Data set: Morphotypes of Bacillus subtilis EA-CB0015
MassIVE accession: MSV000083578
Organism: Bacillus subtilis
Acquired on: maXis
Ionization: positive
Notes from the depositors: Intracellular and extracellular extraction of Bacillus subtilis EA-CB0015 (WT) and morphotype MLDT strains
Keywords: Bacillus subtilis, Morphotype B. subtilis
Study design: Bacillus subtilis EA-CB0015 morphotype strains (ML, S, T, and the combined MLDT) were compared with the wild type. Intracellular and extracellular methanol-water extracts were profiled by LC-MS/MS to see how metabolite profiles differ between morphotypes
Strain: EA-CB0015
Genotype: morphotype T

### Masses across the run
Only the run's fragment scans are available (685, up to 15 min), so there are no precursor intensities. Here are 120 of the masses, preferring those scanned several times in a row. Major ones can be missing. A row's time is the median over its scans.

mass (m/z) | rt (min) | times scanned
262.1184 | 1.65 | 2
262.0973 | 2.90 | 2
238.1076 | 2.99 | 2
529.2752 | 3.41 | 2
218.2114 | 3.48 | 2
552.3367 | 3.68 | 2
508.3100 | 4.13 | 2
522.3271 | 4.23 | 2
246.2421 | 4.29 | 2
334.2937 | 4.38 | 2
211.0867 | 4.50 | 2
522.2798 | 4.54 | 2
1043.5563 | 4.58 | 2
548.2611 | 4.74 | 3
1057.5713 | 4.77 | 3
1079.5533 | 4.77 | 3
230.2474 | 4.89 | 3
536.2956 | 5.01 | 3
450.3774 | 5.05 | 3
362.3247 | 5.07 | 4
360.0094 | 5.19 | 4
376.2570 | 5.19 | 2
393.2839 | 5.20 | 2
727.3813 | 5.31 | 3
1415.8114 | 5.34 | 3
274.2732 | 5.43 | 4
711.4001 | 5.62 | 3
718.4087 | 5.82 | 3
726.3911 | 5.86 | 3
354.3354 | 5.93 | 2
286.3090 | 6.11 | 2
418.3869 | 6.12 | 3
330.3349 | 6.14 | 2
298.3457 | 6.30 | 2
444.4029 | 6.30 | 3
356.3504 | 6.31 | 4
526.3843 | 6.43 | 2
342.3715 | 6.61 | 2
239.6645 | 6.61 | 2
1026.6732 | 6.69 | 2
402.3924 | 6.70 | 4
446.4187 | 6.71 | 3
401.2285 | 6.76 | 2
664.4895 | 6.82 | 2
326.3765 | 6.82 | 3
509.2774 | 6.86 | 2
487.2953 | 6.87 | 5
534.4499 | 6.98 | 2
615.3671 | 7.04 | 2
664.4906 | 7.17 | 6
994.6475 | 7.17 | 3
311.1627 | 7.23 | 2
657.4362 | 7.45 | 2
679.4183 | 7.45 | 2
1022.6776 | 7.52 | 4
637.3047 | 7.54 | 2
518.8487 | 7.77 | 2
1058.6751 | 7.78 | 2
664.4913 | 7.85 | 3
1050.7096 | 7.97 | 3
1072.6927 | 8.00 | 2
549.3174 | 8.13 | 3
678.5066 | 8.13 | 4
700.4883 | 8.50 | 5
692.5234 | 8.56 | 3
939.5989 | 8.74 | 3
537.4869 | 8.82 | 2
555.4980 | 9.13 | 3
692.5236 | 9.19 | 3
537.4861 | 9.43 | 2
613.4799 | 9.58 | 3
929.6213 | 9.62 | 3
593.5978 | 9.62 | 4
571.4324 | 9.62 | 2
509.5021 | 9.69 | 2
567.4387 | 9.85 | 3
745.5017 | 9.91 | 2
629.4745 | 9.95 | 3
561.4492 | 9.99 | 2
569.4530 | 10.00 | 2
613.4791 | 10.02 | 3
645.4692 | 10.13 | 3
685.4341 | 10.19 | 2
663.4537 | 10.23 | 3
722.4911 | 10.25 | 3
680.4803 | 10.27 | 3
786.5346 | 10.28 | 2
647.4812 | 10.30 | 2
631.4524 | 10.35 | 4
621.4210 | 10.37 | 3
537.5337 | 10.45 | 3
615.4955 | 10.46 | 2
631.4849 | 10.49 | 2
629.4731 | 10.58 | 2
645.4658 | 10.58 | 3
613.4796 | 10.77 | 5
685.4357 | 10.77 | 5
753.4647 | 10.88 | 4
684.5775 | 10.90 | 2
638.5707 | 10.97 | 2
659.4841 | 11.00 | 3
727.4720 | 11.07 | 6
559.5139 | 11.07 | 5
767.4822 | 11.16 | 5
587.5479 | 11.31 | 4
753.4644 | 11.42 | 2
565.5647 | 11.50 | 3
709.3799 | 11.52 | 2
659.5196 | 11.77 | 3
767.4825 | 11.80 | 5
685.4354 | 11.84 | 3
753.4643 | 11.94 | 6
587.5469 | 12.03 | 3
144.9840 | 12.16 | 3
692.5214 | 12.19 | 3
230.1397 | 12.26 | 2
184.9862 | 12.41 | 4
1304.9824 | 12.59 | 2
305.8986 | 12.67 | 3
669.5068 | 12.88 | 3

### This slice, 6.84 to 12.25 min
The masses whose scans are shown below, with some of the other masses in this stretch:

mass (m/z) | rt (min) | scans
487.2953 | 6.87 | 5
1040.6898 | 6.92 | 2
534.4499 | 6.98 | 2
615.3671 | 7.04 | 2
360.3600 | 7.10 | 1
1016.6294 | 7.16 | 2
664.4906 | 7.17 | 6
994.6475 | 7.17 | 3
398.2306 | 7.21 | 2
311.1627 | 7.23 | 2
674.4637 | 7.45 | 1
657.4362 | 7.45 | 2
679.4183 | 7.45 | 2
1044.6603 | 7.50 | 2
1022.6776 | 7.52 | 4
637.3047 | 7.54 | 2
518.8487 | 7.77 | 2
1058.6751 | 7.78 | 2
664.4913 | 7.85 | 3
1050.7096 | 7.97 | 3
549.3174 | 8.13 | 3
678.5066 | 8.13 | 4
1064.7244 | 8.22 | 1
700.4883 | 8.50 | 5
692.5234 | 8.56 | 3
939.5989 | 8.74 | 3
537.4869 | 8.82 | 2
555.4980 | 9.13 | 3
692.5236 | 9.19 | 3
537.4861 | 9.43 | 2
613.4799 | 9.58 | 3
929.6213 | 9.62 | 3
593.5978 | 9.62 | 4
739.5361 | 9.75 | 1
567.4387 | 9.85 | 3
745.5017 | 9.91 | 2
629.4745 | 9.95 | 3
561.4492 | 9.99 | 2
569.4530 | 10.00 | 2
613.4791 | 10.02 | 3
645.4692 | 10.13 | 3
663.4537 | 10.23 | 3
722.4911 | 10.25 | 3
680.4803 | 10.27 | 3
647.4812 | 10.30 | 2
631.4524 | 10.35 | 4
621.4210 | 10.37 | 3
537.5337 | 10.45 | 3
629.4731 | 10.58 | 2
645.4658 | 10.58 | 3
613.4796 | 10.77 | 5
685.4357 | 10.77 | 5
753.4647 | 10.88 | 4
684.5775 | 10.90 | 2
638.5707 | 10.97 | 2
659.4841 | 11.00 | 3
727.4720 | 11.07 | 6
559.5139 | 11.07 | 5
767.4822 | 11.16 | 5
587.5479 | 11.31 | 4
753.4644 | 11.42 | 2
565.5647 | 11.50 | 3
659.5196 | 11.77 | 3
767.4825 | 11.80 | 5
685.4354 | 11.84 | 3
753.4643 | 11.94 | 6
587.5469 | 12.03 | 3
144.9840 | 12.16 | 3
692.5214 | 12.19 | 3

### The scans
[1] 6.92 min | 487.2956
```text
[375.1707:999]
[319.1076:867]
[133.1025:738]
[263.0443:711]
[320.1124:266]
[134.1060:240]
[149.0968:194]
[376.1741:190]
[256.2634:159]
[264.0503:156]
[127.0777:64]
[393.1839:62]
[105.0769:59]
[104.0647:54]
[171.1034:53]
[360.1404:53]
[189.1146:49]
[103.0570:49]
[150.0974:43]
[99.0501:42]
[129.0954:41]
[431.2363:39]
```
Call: [M+H]+ of C29H43O4P; best candidate, uncertain: CC(C)(C)c1cc2c(c(C(C)(C)C)c1)OP(=O)(O)Oc1c(cc(C(C)(C)C)cc1C(C)(C)C)C2. This scan alone may not settle the call. (p = 0.53).
Fragment ions: 375.1707: C21H28O4P+ loss of C8H16; 319.1076: C17H20O4P+ loss of C12H24; 149.0968: C10H13O+; 133.1025: C10H13+
Candidates for C29H43O4P [M+H]+, with the chance of each: CC(C)(C)c1cc2c(c(C(C)(C)C)c1)OP(=O)(O)Oc1c(cc(C(C)(C)C)cc1C(C)(C)C)C2: 0.53; not listed: 0.47

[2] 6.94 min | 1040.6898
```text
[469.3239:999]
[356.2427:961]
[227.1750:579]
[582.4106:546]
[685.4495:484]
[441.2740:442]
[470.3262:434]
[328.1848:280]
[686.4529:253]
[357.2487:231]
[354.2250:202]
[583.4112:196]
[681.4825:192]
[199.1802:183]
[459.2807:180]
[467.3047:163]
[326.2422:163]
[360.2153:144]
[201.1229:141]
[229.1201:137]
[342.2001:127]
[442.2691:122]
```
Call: Tentatively CC(C)CCCCCCCCC(O)CC(=O)NC(CCC(=O)O)C(=O)NC(CC(C)C)C(=O)NC(CC(C)C)C(=O)NC(C(=O)NC(CC(=O)O)C(=O)NC(CC(C)C)C(=O)NC(CC(C)C)C(=O)O)C(C)C or a related isomer (C52H93N7O14, [M+H]+). (p = 0.50).
Fragment ions: 227.1750: C12H23N2O2+; 201.1229: C9H17N2O3+; 199.1802: C11H23N2O+
Candidates for C52H93N7O14 [M+H]+, with the chance of each: CC(C)CCCCCCCCC(O)CC(=O)NC(CCC(=O)O)C(=O)NC(CC(C)C)C(=O)NC(CC(C)C)C(=O)NC(C(=O)NC(CC(=O)O)C(=O)NC(CC(C)C)C(=O)NC(CC(C)C)C(=O)O)C(C)C: 0.10; Gageostatin A, CCC(C)CCCCCCCC(O)CC(=O)NC(CCC(=O)O)C(=O)NC(CC(C)C)C(=O)NC(CC(C)C)C(=O)NC(C(=O)NC(CC(=O)O)C(=O)NC(CC(C)C)C(=O)NC(CC(C)C)C(=O)O)C(C)C: 0.08; CCCCCCCCCCCC(O)CC(=O)NC(CCC(=O)O)C(=O)NC(CC(C)C)C(=O)NC(CC(C)C)C(=O)NC(C(=O)NC(CC(=O)O)C(=O)NC(CC(C)C)C(=O)NC(CC(C)C)C(=O)O)C(C)C: 0.07; not listed: 0.75

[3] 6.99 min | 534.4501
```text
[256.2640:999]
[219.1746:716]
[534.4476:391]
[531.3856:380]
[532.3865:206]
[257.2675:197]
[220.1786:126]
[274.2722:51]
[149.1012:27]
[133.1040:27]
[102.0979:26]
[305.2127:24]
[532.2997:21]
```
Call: Tentative composition C33H60NO4+. This scan alone may not settle the call. (p = 0.70).
Fragment ions: 534.4476: C33H60NO4+ (precursor); 256.2640: C16H34NO+; 219.1746: C15H23O+

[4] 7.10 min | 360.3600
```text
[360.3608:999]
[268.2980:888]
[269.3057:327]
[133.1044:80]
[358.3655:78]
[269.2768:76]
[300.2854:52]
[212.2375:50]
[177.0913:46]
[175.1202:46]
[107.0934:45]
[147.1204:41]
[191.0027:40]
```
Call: Composition C25H46N+; not identified further. This scan alone may not settle the call.

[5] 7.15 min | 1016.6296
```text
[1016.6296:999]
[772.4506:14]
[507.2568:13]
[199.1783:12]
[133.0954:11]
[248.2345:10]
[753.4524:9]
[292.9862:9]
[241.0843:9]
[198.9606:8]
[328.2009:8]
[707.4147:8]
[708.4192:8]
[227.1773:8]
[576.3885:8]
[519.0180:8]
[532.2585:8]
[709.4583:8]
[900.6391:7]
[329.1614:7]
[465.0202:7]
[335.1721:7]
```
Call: Ion C50H87N7NaO13+, likely [M+Na]+ of C50H87N7O13; structure open. This ion alone may not settle the call. (p = 0.72).
Fragment ions: 1016.6296: C50H87N7NaO13+ (precursor); 198.9606: C3N2NaO7+

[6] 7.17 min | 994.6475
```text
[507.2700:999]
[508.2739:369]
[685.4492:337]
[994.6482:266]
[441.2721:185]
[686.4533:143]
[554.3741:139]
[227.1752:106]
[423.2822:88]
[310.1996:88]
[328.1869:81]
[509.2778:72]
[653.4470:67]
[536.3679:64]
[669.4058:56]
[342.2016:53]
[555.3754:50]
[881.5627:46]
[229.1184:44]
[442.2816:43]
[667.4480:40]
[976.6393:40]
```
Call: Elutes with scan 5, and the two masses fit one molecule, C50H87N7O13, as [M+Na]+ there and [M+H]+ here. Tentatively Lipopeptide NO, CC(C)CCCCCCC1CC(=O)NC(CCC(=O)O)C(=O)NC(CC(C)C)C(=O)NC(CC(C)C)C(=O)NC(C(C)C)C(=O)NC(CC(=O)O)C(=O)NC(CC(C)C)C(=O)NC(CC(C)C)C(=O)O1 or a related isomer (C50H87N7O13, [M+H]+). This scan alone may not settle the call. (p = 0.52).
Fragment ions: 994.6482: C50H88N7O13+ (precursor); 227.1752: C12H23N2O2+

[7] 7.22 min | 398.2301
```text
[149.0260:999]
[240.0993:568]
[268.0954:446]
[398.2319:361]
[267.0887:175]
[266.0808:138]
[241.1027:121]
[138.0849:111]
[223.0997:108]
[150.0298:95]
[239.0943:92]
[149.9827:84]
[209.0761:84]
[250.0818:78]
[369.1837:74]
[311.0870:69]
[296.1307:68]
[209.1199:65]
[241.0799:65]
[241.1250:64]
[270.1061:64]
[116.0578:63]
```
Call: [M+H]+ of C24H31NO4; best candidate, uncertain: Diethylamino hydroxybenzoyl hexyl benzoate, CCCCCCOC(=O)c1ccccc1C(=O)c1ccc(N(CC)CC)cc1O. (p = 0.58).
Fragment ions: 398.2319: C24H32NO4+ (precursor); 296.1307: C18H18NO3+ loss of C6H14O; 268.0954: C16H14NO3+ loss of C8H18O; 241.1250: C16H17O2+ loss of C8H15NO2
Candidates for C24H31NO4 [M+H]+, with the chance of each: Diethylamino hydroxybenzoyl hexyl benzoate, CCCCCCOC(=O)c1ccccc1C(=O)c1ccc(N(CC)CC)cc1O: 0.58; hexyl 2-[5-(diethylamino)-2-hydroxybenzoyl]benzoate, CCCCCCOC(=O)c1ccccc1C(=O)c1cc(N(CC)CC)ccc1O: 0.05; hexyl 2-[3-(diethylamino)-2-hydroxybenzoyl]benzoate, CCCCCCOC(=O)c1ccccc1C(=O)c1cccc(N(CC)CC)c1O: 0.03; not listed: 0.34

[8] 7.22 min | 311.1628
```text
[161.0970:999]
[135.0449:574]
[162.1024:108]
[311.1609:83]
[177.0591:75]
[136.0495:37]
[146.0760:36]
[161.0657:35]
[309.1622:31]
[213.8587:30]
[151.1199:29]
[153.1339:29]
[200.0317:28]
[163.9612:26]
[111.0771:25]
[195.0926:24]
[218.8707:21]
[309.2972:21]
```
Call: Level 2: Avobenzone | C20H22O3 | [M+H]+ | COc1ccc(C(=O)CC(=O)c2ccc(C(C)(C)C)cc2)cc1.
Fragment ions: 161.0970: C11H13O+ from *C(=O)c1ccc(C(C)(C)C)cc1; 135.0449: C8H7O2+ methylenedioxybenzyl or methoxybenzoyl

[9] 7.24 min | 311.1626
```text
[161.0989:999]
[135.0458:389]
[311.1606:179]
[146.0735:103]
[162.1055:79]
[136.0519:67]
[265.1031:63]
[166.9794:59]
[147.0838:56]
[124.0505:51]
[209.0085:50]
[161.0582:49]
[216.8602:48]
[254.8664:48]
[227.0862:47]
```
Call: Composition C20H23O3+; not identified further. This scan alone may not settle the call. Much of the strong signal is not assigned to this ion.

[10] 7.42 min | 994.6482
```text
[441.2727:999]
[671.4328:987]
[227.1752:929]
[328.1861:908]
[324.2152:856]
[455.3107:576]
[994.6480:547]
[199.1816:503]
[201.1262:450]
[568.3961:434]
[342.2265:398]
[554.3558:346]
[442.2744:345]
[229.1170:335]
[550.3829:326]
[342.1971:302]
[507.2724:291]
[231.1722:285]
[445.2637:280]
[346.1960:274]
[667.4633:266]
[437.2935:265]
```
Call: This mass peaks at the same time as that of scan 5, and together they fit one molecule, C50H87N7O13, as [M+Na]+ there and [M+H]+ here. Tentatively CC(C)CCCCCCCC1CC(=O)NC(CCC(=O)O)C(=O)NC(CC(C)C)C(=O)NC(CC(C)C)C(=O)NC(C(C)C)C(=O)NC(CC(=O)O)C(=O)NC(CC(C)C)C(=O)NC(C(C)C)C(=O)O1 or a related isomer (C50H87N7O13, [M+H]+). (p = 0.51).
Fragment ions: 994.6480: C50H88N7O13+ (precursor); 231.1722: C11H23N2O3+; 227.1752: C12H23N2O2+; 199.1816: C11H23N2O+
Candidates for C50H87N7O13 [M+H]+, with the chance of each: CC(C)CCCCCCCC1CC(=O)NC(CCC(=O)O)C(=O)NC(CC(C)C)C(=O)NC(CC(C)C)C(=O)NC(C(C)C)C(=O)NC(CC(=O)O)C(=O)NC(CC(C)C)C(=O)NC(C(C)C)C(=O)O1: 0.11; CCC(C)CCCCCCC1CC(=O)NC(CCC(=O)O)C(=O)NC(CC(C)C)C(=O)NC(CC(C)C)C(=O)NC(C(C)C)C(=O)NC(CC(=O)O)C(=O)NC(CC(C)C)C(=O)NC(C(C)C)C(=O)O1: 0.03; not listed: 0.86

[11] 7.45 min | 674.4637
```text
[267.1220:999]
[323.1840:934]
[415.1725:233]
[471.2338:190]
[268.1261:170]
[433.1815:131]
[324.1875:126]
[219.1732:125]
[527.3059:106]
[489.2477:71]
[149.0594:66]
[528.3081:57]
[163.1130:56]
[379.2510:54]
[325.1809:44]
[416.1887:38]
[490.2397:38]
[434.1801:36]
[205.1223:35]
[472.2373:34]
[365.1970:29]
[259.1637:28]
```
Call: Likely CC(C)(C)c1cc(CCC(=O)OCC(CO)(CO)COC(=O)CCc2cc(C(C)(C)C)c(O)c(C(C)(C)C)c2)cc(C(C)(C)C)c1O (C39H60O8, [M+NH4]+). (p = 0.74).
Fragment ions: 489.2477: C27H37O8+ loss of C12H27N; 379.2510: C22H35O5+; 325.1809: C21H25O3+; 323.1840: C18H27O5+; 267.1220: C14H19O5+; 219.1732: C15H23O+ from *Cc1cc(C(C)(C)C)c(O)c(C(C)(C)C)c1; 163.1130: C11H15O+; 149.0594: C9H9O2+
Candidates for C39H60O8 [M+NH4]+, with the chance of each: CC(C)(C)c1cc(CCC(=O)OCC(CO)(CO)COC(=O)CCc2cc(C(C)(C)C)c(O)c(C(C)(C)C)c2)cc(C(C)(C)C)c1O: 0.74; not listed: 0.26

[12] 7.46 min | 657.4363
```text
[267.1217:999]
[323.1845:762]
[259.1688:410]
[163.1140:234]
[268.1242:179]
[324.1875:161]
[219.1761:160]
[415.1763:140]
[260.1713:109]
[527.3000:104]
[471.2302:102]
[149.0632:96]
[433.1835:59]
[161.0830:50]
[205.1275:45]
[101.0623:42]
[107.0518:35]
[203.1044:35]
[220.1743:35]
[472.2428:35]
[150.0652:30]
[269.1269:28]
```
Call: Comes out with scan 11, and the two masses fit one molecule, C39H60O8, as [M+NH4]+ there and [M+H]+ here. [M+H]+ of C39H60O8; best candidate, uncertain: CC(C)(C)c1cc(CCC(=O)OCC(CO)(CO)COC(=O)CCc2cc(C(C)(C)C)c(O)c(C(C)(C)C)c2)cc(C(C)(C)C)c1O. (p = 0.63).
Fragment ions: 527.3000: C31H43O7+ loss of C8H18O; 433.1835: C23H29O8+; 415.1763: C23H27O7+; 323.1845: C18H27O5+; 267.1217: C14H19O5+; 259.1688: C17H23O2+; 219.1761: C15H23O+
Candidates for C39H60O8 [M+H]+, with the chance of each: CC(C)(C)c1cc(CCC(=O)OCC(CO)(CO)COC(=O)CCc2cc(C(C)(C)C)c(O)c(C(C)(C)C)c2)cc(C(C)(C)C)c1O: 0.63; CC(C)(C)c1cc(CCC(=O)OCC(C)(COC(=O)CCc2cc(C(C)(C)C)c(O)c(C(C)(C)C)c2)C(O)O)cc(C(C)(C)C)c1O: 0.07; not listed: 0.30

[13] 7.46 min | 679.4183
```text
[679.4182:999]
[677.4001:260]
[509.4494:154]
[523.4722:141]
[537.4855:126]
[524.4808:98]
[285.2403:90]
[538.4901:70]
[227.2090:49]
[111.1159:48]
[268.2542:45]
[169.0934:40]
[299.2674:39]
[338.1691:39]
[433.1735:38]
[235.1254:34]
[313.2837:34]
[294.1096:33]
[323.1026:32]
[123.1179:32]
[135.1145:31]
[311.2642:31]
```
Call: Elutes with scan 11, and together they fit one molecule, C39H60O8, as [M+NH4]+ there and [M+Na]+ here. That would make the ion C39H60NaO8+.

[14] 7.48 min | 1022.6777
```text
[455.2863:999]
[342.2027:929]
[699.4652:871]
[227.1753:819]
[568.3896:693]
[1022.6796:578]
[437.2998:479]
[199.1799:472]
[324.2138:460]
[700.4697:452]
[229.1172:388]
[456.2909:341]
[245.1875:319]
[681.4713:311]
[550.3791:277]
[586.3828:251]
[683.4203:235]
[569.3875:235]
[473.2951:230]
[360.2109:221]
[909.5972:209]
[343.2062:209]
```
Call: Tentatively [Leu4]Surfactin, CC(C)CCCCCCCC1CC(=O)NC(CCC(=O)O)C(=O)NC(CC(C)C)C(=O)NC(CC(C)C)C(=O)NC(CC(C)C)C(=O)NC(CC(=O)O)C(=O)NC(CC(C)C)C(=O)NC(CC(C)C)C(=O)O1 or a related isomer (C52H91N7O13, [M+H]+). (p = 0.52).
Fragment ions: 1022.6796: C52H92N7O13+ (precursor); 245.1875: C12H25N2O3+; 227.1753: C12H23N2O2+

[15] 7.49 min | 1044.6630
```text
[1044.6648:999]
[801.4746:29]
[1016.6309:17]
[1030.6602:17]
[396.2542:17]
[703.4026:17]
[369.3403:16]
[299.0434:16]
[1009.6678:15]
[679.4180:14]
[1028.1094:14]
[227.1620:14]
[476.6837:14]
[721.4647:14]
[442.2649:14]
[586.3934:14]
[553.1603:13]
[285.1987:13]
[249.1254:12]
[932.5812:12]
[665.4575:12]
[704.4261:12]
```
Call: Elutes with scan 14, and together they fit one molecule, C52H91N7O13, as [M+H]+ there and [M+Na]+ here. Going by this scan only: Likely Surfactin B, CC(C)CCCCCCCCC1CC(=O)NC(CCC(=O)O)C(=O)NC(CC(C)C)C(=O)NC(CC(C)C)C(=O)NC(C(C)C)C(=O)NC(CC(=O)O)C(=O)NC(CC(C)C)C(=O)NC(CC(C)C)C(=O)O1 or a close isomer (C52H91N7O13, [M+Na]+). This scan alone may not settle the call. (p = 0.70).
Fragment ions: 1044.6648: C52H91N7NaO13+ (precursor); 1016.6309: C50H87N7NaO13+ loss of C2H4; 285.1987: C18H25N2O+
Candidates for C52H91N7O13 [M+Na]+, with the chance of each: Surfactin B, CC(C)CCCCCCCCC1CC(=O)NC(CCC(=O)O)C(=O)NC(CC(C)C)C(=O)NC(CC(C)C)C(=O)NC(C(C)C)C(=O)NC(CC(=O)O)C(=O)NC(CC(C)C)C(=O)NC(CC(C)C)C(=O)O1: 0.38; Surfactin, CCCCCCCCCCCC1CC(=O)NC(CCC(=O)O)C(=O)NC(CC(C)C)C(=O)NC(CC(C)C)C(=O)NC(C(C)C)C(=O)NC(CC(=O)O)C(=O)NC(CC(C)C)C(=O)NC(CC(C)C)C(=O)O1: 0.03; not listed: 0.59

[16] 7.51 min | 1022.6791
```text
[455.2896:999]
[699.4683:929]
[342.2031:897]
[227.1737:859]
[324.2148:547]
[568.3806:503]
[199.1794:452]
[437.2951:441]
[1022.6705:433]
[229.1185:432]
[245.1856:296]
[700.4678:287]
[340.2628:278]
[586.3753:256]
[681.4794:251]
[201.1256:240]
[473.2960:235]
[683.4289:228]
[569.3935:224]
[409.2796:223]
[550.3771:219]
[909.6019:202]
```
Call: Comes out with scan 15, and the two masses fit one molecule, C52H91N7O13, as [M+Na]+ there and [M+H]+ here. Without that clue: Tentatively [Leu4]Surfactin, CC(C)CCCCCCCC1CC(=O)NC(CCC(=O)O)C(=O)NC(CC(C)C)C(=O)NC(CC(C)C)C(=O)NC(CC(C)C)C(=O)NC(CC(=O)O)C(=O)NC(CC(C)C)C(=O)NC(CC(C)C)C(=O)O1 or a related isomer (C52H91N7O13, [M+H]+). (p = 0.52).
Fragment ions: 1022.6705: C52H92N7O13+ (precursor); 245.1856: C12H25N2O3+; 201.1256: C9H17N2O3+

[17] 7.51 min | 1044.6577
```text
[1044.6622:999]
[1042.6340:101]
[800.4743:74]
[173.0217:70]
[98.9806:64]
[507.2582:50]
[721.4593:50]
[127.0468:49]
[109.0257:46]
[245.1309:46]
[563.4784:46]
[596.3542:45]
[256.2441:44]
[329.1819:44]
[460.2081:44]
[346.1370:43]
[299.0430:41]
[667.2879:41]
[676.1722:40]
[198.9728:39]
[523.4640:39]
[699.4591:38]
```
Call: Elutes with scan 14, and the two masses fit one molecule, C52H91N7O13, as [M+H]+ there and [M+Na]+ here. That would make the ion C52H91N7NaO13+.

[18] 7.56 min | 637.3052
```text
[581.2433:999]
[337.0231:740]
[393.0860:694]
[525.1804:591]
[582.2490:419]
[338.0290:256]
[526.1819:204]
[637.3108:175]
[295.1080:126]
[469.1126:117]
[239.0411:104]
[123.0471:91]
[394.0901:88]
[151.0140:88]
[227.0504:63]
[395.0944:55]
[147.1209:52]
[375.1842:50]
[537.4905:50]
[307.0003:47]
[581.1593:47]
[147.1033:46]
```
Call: Tentative composition C33H51O8P2+. (p = 0.58).
Fragment ions: 637.3108: C33H51O8P2+ (precursor); 581.2433: C29H43O8P2+ loss of C4H8; 525.1804: C25H35O8P2+ loss of C8H16; 393.0860: C15H23O8P2+; 147.1033: C7H15O3+
Candidates for C33H50O8P2 [M+H]+, with the chance of each: CC(C)(C)c1ccc(OP2(=O)OCC3(CO2)COP(=O)(Oc2ccc(C(C)(C)C)cc2C(C)(C)C)OC3)c(C(C)(C)C)c1: 0.47; not listed: 0.53

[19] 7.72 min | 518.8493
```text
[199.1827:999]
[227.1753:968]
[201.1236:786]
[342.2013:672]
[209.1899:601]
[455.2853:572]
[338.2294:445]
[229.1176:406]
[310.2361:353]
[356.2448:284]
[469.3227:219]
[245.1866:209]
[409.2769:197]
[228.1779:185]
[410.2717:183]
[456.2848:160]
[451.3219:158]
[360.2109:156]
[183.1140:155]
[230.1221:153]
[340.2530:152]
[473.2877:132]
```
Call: No confident formula. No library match.

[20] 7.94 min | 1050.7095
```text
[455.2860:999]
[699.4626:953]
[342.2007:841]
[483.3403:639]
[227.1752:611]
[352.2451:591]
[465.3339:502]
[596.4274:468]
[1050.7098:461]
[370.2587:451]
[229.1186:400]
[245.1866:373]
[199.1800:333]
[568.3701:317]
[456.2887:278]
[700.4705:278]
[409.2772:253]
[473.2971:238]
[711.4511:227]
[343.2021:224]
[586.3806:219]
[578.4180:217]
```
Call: Ion C54H96N7O13+, likely [M+H]+ of C54H95N7O13; structure open. (p = 0.98).
Fragment ions: 1050.7098: C54H96N7O13+ (precursor); 245.1866: C12H25N2O3+; 227.1752: C12H23N2O2+; 199.1800: C11H23N2O+

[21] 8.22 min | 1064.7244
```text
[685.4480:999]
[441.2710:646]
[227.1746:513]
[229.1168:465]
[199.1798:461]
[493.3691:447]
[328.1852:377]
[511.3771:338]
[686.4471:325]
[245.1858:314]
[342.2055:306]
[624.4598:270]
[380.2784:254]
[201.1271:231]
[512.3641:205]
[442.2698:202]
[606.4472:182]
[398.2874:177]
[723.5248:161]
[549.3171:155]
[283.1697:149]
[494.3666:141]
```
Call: Ion C55H98N7O13+, likely [M+H]+ of C55H97N7O13; structure open. (p = 0.95).
Fragment ions: 245.1858: C12H25N2O3+; 201.1271: C14H17O+

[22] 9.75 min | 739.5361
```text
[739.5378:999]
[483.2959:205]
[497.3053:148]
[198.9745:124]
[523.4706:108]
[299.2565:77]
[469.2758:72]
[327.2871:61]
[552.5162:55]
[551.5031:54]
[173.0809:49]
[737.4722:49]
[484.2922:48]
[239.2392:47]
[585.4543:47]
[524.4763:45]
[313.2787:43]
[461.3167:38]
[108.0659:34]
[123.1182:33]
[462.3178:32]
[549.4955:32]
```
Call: By mass alone: 123.1182 C9H15+, 108.0659 C3H10NO3+. Candidate ion formulas, none certain: C41H76N2O7P+ 0.09. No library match.

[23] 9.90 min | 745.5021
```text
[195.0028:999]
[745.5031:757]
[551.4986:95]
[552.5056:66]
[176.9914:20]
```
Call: Ion C38H75NaO10P+, likely [M+Na]+ of C38H75O10P; structure open. (p = 0.96).
Fragment ions: 745.5031: C38H75NaO10P+ (precursor); 195.0028: C3H9NaO6P+

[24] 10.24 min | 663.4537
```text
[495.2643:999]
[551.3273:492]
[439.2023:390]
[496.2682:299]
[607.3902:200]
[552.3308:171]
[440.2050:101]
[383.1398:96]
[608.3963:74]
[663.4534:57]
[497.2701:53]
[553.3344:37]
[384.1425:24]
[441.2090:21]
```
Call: [M+H]+ of Tris(2,4-di-tert-butylphenyl)phosphate (C42H63O4P); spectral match. CC(C)(C)c1ccc(OP(=O)(Oc2ccc(C(C)(C)C)cc2C(C)(C)C)Oc2ccc(C(C)(C)C)cc2C(C)(C)C)c(C(C)(C)C)c1.
Fragment ions: 663.4534: C42H64O4P+ (precursor); 607.3902: C38H56O4P+ loss of C4H8; 551.3273: C34H48O4P+ loss of C8H16; 495.2643: C30H40O4P+ loss of C12H24; 439.2023: C26H32O4P+; 383.1398: C22H24O4P+

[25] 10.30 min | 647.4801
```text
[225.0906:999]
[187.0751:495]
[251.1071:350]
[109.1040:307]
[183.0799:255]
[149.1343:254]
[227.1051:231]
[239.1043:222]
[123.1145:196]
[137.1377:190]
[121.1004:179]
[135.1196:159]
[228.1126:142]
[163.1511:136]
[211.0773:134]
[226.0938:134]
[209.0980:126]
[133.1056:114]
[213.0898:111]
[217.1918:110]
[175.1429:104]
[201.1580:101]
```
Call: Ion C46H63O2+, likely [M+H]+ of C46H62O2; structure open. This scan alone may not settle the call. (p = 0.72).
Fragment ions: 251.1071: C17H15O2+; 225.0906: C15H13O2+; 213.0898: C14H13O2+; 211.0773: C14H11O2+; 209.0980: C15H13O+; 187.0751: C12H11O2+; 183.0799: C13H11O+; 149.1343: C11H17+; 121.1004: C9H13+

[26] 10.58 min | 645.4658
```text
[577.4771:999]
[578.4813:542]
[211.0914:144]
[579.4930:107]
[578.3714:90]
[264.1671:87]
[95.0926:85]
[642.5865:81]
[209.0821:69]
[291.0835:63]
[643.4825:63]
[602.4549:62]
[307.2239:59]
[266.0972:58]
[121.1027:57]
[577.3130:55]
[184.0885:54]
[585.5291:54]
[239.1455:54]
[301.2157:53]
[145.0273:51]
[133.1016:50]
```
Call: By mass alone: 133.1016 C10H13+, 121.1027 C9H13+. No confident formula. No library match.

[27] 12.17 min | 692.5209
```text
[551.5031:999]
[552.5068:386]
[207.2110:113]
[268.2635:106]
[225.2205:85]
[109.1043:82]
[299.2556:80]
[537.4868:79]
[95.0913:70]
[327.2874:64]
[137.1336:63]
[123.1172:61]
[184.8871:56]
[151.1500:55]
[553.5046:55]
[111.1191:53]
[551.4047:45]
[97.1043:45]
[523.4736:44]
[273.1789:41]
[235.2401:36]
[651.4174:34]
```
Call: Fragments are those of a phosphatidylethanolamine. Mass fits PE 32:0, C37H74NO8P, as [M+H]+.
Fragment ions: 551.5031: C35H67O4+ loss of C2H8NO4P; 551.4047: C29H60O7P+ loss of C8H15NO; 537.4868: C34H65O4+ loss of C3H10NO4P; 523.4736: C33H63O4+ loss of C4H12NO4P; 327.2874: C20H39O3+; 268.2635: C17H34NO+; 225.2205: C15H29O+; 207.2110: C15H27+; 151.1500: C11H19+; 137.1336: C10H17+; 123.1172: C9H15+

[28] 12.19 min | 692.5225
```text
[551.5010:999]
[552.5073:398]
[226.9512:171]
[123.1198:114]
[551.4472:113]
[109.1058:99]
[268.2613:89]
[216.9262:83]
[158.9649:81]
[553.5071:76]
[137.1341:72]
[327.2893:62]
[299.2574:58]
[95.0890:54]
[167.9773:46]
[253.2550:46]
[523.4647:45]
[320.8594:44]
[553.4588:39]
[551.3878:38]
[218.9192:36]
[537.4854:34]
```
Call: [M+H]+ of PE 32:0, C37H74NO8P (rule-based lipid annotation). Sum composition; the individual chains are not resolved.
Fragment ions: 551.5010: C35H67O4+ loss of C2H8NO4P; 551.4472: C30H64O6P+ loss of C7H11NO2; 327.2893: C20H39O3+; 299.2574: C18H35O3+; 253.2550: C17H33O+; 137.1341: C10H17+

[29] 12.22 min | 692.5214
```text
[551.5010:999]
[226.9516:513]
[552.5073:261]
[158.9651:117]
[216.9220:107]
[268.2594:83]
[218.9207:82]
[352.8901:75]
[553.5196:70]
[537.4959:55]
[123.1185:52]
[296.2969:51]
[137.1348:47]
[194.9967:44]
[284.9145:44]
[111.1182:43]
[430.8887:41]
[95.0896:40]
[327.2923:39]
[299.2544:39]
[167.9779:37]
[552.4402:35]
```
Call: Level 3: PE 32:0 | C37H74NO8P | [M+H]+.
Fragment ions: 553.5196: C35H69O4+ loss of C2H6NO4P; 551.5010: C35H67O4+ loss of C2H8NO4P; 296.2969: C19H38NO+; 123.1185: C9H15+; 111.1182: C8H15+

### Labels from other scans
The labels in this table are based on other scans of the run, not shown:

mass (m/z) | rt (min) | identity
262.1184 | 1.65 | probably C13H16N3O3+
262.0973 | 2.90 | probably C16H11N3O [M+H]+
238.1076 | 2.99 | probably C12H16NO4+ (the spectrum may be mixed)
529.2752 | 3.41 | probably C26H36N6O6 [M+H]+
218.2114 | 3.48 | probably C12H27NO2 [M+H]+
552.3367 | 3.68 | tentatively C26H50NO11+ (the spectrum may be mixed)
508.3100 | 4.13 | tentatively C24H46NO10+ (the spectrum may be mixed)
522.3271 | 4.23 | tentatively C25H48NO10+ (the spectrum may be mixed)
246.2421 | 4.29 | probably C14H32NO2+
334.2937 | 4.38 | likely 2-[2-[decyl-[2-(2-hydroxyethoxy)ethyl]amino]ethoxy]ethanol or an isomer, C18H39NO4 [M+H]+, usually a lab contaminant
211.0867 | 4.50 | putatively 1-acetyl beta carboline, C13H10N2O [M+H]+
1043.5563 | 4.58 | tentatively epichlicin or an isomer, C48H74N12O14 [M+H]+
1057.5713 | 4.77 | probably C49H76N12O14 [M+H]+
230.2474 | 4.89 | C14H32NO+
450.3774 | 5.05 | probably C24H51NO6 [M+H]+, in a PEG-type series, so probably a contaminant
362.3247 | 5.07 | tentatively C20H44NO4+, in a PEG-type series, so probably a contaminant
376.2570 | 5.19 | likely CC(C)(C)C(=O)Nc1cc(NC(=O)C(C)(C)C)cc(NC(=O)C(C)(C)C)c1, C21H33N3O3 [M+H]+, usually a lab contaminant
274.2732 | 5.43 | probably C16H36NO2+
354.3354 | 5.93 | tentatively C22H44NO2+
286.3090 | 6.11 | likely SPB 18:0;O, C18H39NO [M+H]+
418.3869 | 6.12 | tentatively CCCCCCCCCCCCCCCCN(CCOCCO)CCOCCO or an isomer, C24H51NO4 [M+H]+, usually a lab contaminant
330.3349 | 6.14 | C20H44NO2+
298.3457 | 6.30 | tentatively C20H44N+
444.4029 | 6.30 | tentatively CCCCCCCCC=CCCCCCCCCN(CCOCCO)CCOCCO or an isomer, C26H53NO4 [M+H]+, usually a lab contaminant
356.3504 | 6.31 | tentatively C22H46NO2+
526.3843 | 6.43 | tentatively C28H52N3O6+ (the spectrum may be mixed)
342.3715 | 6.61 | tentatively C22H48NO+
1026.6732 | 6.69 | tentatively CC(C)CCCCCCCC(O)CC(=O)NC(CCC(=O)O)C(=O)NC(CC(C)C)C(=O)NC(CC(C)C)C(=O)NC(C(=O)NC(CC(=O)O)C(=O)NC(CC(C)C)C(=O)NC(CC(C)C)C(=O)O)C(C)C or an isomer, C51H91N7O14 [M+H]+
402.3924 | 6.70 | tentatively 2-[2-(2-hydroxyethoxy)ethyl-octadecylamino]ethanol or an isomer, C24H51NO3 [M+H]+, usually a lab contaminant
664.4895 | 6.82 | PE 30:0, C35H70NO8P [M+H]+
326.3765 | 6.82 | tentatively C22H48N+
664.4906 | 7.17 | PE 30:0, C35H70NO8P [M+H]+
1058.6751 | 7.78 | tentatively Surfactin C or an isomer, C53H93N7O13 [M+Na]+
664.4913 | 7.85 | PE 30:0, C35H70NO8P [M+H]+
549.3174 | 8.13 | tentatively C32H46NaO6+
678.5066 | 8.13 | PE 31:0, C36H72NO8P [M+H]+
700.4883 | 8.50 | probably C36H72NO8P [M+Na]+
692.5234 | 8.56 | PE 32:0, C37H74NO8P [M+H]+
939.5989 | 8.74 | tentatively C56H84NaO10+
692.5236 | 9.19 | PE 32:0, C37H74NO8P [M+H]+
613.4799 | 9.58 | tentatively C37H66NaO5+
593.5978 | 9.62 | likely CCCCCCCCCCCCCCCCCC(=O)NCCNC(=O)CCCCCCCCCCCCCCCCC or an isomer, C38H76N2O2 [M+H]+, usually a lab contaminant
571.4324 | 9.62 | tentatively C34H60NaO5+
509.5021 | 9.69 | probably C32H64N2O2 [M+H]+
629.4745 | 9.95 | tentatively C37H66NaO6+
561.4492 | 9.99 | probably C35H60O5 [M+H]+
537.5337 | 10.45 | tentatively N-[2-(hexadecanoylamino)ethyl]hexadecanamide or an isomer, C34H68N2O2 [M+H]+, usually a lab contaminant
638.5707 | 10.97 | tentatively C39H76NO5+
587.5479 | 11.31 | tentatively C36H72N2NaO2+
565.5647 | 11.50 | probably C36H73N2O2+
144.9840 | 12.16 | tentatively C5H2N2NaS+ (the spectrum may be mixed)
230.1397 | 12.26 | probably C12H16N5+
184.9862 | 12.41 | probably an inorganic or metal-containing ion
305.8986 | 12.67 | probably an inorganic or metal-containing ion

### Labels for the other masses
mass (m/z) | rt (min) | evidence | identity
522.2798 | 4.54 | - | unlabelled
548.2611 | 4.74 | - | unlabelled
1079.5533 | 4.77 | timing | probably [M+Na]+ of the molecule that gives 1057.5713 (C49H76N12O14)
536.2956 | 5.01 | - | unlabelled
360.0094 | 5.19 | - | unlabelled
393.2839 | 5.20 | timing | probably [M+NH4]+ of the molecule that gives 376.2570 (C21H33N3O3), usually a lab contaminant
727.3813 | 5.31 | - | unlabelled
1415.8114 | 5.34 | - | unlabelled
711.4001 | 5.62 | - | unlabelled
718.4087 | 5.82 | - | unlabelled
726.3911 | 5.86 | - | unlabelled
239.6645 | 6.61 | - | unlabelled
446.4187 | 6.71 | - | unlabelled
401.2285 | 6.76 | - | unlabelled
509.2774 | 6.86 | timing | probably [M+Na]+ of the molecule that gives 487.2953 (C29H43O4P), usually a lab contaminant
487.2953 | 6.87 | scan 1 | tentatively CC(C)(C)c1cc2c(c(C(C)(C)C)c1)OP(=O)(O)Oc1c(cc(C(C)(C)C)cc1C(C)(C)C)C2, C29H43O4P [M+H]+, usually a lab contaminant
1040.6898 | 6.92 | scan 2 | tentatively CC(C)CCCCCCCCC(O)CC(=O)NC(CCC(=O)O)C(=O)NC(CC(C)C)C(=O)NC(CC(C)C)C(=O)NC(C(=O)NC(CC(=O)O)C(=O)NC(CC(C)C)C(=O)NC(CC(C)C)C(=O)O)C(C)C or an isomer, C52H93N7O14 [M+H]+
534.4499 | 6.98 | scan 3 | tentatively C33H60NO4+
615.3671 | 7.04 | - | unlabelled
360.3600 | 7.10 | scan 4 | probably C25H46N+
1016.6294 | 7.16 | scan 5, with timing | probably [M+Na]+ of the molecule that gives 994.6475 (tentatively Lipopeptide NO or an isomer)
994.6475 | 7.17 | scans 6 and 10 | tentatively Lipopeptide NO or an isomer, C50H87N7O13 [M+H]+
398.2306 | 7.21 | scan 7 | tentatively Diethylamino hydroxybenzoyl hexyl benzoate, C24H31NO4 [M+H]+
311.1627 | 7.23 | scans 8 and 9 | putatively Avobenzone, C20H22O3 [M+H]+
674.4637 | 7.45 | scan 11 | likely CC(C)(C)c1cc(CCC(=O)OCC(CO)(CO)COC(=O)CCc2cc(C(C)(C)C)c(O)c(C(C)(C)C)c2)cc(C(C)(C)C)c1O, C39H60O8 [M+NH4]+, usually a lab contaminant
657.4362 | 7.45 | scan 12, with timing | probably [M+H]+ of the molecule that gives 674.4637 (C39H60O8), usually a lab contaminant
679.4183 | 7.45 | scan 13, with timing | probably [M+Na]+ of the molecule that gives 674.4637 (C39H60O8), usually a lab contaminant
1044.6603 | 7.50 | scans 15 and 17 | likely Surfactin B or an isomer, C52H91N7O13 [M+Na]+
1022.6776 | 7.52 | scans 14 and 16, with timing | tentatively [Leu4]Surfactin or an isomer, C52H91N7O13 [M+H]+, though it may just be [M+H]+ of the molecule that gives 1044.6603 (likely Surfactin B or an isomer)
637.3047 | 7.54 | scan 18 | tentatively C33H51O8P2+
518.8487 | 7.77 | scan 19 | unlabelled
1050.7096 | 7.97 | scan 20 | probably C54H95N7O13 [M+H]+
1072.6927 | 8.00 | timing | probably [M+Na]+ of the molecule that gives 1050.7096 (C54H95N7O13)
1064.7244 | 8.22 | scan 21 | probably C55H97N7O13 [M+H]+
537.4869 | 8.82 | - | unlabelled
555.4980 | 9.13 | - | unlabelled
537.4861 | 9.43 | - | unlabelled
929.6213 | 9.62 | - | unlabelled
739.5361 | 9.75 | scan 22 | unlabelled
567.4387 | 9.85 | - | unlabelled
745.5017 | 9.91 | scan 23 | probably C38H75O10P [M+Na]+
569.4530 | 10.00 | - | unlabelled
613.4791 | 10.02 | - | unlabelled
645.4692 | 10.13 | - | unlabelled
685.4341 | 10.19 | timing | probably [M+Na]+ of the molecule that gives 663.4537 (putatively Tris(2,4-di-tert-butylphenyl)phosphate), usually a lab contaminant
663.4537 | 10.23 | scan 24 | putatively Tris(2,4-di-tert-butylphenyl)phosphate, C42H63O4P [M+H]+, usually a lab contaminant
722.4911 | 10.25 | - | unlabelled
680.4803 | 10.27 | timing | probably [M+NH4]+ of the molecule that gives 663.4537 (putatively Tris(2,4-di-tert-butylphenyl)phosphate), usually a lab contaminant
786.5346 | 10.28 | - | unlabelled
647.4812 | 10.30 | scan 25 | probably C46H62O2 [M+H]+
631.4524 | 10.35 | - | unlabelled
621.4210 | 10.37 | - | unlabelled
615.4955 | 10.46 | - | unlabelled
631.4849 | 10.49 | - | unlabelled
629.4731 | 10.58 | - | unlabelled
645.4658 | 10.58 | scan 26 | unlabelled
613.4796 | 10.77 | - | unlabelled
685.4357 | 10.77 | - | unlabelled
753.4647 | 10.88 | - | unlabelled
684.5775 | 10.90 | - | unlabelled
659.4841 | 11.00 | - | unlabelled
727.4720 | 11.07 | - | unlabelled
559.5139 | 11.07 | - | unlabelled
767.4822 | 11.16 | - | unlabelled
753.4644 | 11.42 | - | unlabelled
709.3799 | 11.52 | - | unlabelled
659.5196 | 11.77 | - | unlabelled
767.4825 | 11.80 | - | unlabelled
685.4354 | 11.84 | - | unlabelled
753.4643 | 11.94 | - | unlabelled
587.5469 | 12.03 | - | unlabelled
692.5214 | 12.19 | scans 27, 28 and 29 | PE 32:0, C37H74NO8P [M+H]+
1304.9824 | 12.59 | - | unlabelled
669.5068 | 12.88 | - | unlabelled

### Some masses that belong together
- At 4.77 min, 2 masses probably come from one molecule, C49H76N12O14: 1057.5713 [M+H]+ and 1079.5533 [M+Na]+.
- At 5.19 min, 2 masses probably come from one molecule, likely CC(C)(C)C(=O)Nc1cc(NC(=O)C(C)(C)C)cc(NC(=O)C(C)(C)C)c1 (C21H33N3O3), usually a lab contaminant: 376.2570 [M+H]+ and 393.2839 [M+NH4]+.
- At 6.87 min, 2 masses probably come from one molecule, tentatively CC(C)(C)c1cc2c(c(C(C)(C)C)c1)OP(=O)(O)Oc1c(cc(C(C)(C)C)cc1C(C)(C)C)C2 (C29H43O4P), usually a lab contaminant: 487.2953 [M+H]+ and 509.2774 [M+Na]+.
- At 7.17 min, 2 masses probably come from one molecule, tentatively Lipopeptide NO or an isomer (C50H87N7O13): 994.6475 [M+H]+ and 1016.6294 [M+Na]+.
- At 7.45 min, 3 masses probably come from one molecule, likely CC(C)(C)c1cc(CCC(=O)OCC(CO)(CO)COC(=O)CCc2cc(C(C)(C)C)c(O)c(C(C)(C)C)c2)cc(C(C)(C)C)c1O (C39H60O8), usually a lab contaminant: 674.4637 [M+NH4]+, 657.4362 [M+H]+ and 679.4183 [M+Na]+.
- At 7.97 min, 2 masses probably come from one molecule, C54H95N7O13: 1050.7096 [M+H]+ and 1072.6927 [M+Na]+.
- At 10.23 min, 3 masses probably come from one molecule, putatively Tris(2,4-di-tert-butylphenyl)phosphate (C42H63O4P), usually a lab contaminant: 663.4537 [M+H]+, 685.4341 [M+Na]+ and 680.4803 [M+NH4]+.